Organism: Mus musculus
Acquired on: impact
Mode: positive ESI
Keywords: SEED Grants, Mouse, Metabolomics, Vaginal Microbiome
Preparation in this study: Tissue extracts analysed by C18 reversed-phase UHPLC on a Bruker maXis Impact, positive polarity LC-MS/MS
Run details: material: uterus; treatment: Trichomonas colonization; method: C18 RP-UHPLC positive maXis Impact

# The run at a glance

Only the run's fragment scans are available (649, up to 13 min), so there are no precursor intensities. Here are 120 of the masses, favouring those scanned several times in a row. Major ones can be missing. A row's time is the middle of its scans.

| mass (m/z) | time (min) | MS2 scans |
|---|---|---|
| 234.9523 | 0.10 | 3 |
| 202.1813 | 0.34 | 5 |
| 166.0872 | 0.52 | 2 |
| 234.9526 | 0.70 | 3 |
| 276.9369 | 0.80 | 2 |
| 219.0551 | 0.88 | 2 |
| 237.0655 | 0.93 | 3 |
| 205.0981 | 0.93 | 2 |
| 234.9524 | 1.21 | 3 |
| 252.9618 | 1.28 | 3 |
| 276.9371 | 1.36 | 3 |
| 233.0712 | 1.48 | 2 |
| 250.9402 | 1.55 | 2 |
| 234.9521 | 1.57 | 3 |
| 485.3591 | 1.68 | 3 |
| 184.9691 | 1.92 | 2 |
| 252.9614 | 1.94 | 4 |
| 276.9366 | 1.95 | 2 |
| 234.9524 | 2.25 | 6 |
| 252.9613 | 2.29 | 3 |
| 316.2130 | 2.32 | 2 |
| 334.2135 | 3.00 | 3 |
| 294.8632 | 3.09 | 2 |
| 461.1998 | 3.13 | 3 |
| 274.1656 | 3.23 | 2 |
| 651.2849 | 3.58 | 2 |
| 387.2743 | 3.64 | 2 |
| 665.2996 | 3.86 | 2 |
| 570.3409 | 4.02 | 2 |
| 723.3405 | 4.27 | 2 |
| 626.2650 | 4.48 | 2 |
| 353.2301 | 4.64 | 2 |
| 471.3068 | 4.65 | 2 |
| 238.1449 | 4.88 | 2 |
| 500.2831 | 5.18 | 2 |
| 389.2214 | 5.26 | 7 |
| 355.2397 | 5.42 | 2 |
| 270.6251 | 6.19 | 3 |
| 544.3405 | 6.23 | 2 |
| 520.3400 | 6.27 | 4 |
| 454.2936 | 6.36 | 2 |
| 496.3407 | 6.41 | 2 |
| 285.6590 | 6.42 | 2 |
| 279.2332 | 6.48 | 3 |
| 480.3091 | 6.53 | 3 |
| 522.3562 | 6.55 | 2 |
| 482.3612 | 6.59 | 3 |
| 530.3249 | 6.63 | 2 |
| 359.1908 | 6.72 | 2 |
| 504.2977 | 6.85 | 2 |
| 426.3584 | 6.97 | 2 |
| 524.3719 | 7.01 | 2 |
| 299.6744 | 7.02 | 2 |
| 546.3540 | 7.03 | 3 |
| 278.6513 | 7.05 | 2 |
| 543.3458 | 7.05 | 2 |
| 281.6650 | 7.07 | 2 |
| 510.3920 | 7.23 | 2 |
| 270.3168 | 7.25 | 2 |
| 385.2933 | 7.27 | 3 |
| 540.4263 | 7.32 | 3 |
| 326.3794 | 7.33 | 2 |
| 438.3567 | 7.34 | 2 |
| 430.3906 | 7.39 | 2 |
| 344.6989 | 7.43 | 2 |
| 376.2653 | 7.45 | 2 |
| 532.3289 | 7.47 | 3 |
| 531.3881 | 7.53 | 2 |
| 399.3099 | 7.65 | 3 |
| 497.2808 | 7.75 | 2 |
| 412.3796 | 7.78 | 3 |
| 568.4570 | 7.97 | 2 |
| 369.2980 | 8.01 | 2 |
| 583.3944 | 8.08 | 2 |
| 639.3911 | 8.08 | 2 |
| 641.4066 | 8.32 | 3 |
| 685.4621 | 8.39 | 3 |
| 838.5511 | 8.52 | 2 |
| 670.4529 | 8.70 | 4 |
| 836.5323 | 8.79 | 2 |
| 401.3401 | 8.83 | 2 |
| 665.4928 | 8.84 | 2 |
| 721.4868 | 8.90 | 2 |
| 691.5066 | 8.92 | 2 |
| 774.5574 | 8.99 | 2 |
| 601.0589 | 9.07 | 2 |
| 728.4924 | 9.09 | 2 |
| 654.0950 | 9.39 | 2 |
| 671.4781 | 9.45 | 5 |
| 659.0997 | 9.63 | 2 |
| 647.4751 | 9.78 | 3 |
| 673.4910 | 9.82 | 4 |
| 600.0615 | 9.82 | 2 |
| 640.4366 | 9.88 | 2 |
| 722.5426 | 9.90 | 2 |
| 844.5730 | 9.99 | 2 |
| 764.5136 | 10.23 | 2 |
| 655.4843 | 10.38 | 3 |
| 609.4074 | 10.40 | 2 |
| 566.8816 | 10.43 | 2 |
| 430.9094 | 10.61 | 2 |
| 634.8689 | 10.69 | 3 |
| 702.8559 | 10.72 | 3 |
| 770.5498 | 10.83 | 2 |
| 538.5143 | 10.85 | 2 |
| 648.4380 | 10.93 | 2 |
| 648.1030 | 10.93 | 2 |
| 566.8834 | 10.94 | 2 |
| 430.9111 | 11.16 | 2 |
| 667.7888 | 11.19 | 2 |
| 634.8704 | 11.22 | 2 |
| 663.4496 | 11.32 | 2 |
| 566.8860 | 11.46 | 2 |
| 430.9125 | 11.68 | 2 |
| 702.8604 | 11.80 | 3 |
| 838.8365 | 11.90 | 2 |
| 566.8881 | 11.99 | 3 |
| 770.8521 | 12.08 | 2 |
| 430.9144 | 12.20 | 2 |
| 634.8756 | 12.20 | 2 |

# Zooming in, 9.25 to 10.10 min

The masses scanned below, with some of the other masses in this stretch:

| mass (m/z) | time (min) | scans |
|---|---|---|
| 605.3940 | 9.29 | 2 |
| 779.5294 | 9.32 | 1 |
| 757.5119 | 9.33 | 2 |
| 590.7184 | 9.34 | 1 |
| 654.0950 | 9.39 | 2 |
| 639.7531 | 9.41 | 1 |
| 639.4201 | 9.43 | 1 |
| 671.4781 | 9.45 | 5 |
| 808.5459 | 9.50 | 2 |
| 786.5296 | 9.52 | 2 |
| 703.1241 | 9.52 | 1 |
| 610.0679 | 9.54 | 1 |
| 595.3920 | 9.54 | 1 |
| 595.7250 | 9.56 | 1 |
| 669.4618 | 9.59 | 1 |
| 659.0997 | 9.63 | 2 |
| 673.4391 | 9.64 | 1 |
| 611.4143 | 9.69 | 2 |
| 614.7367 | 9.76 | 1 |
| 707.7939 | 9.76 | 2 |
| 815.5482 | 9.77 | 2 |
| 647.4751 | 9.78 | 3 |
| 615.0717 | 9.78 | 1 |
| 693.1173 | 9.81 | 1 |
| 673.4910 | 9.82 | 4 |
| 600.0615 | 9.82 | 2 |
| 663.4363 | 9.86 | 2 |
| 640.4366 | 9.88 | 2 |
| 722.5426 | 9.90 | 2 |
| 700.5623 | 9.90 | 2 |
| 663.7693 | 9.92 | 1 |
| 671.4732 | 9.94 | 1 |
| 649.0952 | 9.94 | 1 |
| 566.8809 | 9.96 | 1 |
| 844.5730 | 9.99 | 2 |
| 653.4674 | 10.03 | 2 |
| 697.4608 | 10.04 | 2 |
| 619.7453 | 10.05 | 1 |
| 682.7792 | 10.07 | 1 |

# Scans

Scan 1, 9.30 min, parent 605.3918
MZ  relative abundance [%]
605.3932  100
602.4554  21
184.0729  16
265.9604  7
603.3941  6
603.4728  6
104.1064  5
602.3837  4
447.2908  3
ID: Ion formula probably C30H58N2O8P+. A better scan would help confirm this.

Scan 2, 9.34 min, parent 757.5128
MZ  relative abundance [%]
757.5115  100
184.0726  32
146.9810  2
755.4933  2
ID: A weak lead: PS O-34:5, C40H70NO9P, [M+NH4]+. A better scan would help confirm this.
Fragment ions:
757.5115 = C40H74N2O9P+ (precursor)
184.0726 = C5H15NO4P+

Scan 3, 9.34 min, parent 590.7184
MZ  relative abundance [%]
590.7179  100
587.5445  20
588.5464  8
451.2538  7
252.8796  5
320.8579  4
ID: Reads as inorganic or metal-containing ion. A better scan would help confirm this.

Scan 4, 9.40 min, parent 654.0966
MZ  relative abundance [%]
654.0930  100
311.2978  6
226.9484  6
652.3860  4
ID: Reads as inorganic or metal-containing ion. A better scan would help confirm this.

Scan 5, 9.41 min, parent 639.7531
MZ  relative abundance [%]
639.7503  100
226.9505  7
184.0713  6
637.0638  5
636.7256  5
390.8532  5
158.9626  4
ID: Reads as inorganic or metal-containing ion. A better scan would help confirm this.

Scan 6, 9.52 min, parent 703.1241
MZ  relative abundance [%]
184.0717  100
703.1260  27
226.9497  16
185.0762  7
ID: Tentative formulas, best first: C22H33N4O18P2+, score 0.13. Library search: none.

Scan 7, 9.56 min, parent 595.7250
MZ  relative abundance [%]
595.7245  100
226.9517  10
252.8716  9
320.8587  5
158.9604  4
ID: Reads as inorganic or metal-containing ion.

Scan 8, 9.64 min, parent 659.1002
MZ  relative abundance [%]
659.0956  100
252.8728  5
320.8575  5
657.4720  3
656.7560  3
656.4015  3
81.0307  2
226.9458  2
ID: Reads as inorganic or metal-containing ion.

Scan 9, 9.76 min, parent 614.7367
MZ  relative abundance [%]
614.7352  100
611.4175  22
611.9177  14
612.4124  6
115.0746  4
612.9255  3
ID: Reads as inorganic or metal-containing ion. A better scan would help confirm this.

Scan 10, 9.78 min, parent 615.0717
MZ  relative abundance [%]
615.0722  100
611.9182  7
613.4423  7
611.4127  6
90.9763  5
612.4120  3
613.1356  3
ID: Ion formula probably C29H25Cl2N2O7S+. A better scan would help confirm this.

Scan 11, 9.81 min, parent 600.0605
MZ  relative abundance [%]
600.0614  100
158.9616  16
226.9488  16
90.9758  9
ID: Reads as inorganic or metal-containing ion. A better scan would help confirm this.

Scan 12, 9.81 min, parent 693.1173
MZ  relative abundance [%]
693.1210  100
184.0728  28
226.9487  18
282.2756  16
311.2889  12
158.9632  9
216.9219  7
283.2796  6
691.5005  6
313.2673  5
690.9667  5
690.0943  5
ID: Reads as inorganic or metal-containing ion. A better scan would help confirm this.

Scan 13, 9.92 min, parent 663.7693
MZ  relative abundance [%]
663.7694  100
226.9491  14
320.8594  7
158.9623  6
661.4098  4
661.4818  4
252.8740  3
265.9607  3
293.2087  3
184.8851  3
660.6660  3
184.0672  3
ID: Reads as inorganic or metal-containing ion.

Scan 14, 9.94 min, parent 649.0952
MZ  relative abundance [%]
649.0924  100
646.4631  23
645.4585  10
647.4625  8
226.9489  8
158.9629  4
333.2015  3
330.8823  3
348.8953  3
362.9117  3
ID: Reads as inorganic or metal-containing ion. A better scan would help confirm this.

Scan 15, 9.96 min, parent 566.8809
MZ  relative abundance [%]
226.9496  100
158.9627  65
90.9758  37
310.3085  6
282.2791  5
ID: Reads as inorganic or metal-containing ion.

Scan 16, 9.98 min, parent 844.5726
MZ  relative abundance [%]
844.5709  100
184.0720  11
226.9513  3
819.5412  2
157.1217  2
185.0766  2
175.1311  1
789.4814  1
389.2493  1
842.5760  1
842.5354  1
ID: Ion formula probably C45H83NO11P+.

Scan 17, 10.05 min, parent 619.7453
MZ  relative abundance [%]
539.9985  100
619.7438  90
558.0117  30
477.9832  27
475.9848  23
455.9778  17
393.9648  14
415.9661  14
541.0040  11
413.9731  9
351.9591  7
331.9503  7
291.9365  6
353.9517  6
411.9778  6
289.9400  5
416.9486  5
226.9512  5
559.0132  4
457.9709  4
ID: Reads as inorganic or metal-containing ion.

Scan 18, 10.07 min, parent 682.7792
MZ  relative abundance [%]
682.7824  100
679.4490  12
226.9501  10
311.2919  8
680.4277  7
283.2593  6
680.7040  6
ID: Reads as inorganic or metal-containing ion. A better scan would help confirm this.

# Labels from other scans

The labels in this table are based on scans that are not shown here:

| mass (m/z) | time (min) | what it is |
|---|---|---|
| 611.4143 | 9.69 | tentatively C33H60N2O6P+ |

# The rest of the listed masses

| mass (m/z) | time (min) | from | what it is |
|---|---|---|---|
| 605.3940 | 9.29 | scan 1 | tentatively C30H58N2O8P+ |
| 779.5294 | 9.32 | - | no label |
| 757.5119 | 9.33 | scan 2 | tentatively PS O-34:5, C40H70NO9P [M+NH4]+ |
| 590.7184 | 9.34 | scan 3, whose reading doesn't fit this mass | no label |
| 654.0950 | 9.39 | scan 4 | probably an inorganic or metal-containing ion |
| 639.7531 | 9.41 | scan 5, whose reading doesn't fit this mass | no label |
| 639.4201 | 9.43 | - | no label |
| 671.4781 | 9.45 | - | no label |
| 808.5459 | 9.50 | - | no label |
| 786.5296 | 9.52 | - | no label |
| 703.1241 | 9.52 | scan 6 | no label |
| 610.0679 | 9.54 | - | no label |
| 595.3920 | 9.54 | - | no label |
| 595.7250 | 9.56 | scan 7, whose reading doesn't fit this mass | no label |
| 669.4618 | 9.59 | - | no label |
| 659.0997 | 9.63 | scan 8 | probably an inorganic or metal-containing ion |
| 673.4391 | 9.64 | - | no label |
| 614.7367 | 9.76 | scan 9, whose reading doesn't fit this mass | no label |
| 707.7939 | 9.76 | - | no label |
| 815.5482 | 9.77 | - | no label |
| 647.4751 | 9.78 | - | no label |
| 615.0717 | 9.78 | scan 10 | tentatively C29H25Cl2N2O7S+ |
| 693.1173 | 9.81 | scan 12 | probably an inorganic or metal-containing ion |
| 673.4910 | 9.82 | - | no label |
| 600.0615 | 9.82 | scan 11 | probably an inorganic or metal-containing ion |
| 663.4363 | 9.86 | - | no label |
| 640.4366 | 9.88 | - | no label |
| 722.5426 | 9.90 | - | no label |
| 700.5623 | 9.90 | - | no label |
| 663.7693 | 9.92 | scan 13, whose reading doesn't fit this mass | no label |
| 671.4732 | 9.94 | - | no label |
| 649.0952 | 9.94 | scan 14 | probably an inorganic or metal-containing ion |
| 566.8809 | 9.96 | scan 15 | probably an inorganic or metal-containing ion |
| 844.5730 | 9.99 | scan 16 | tentatively C45H83NO11P+ |
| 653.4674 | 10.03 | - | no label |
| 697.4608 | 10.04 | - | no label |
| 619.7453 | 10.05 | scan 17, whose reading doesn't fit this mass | no label |
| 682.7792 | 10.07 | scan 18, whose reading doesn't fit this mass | no label |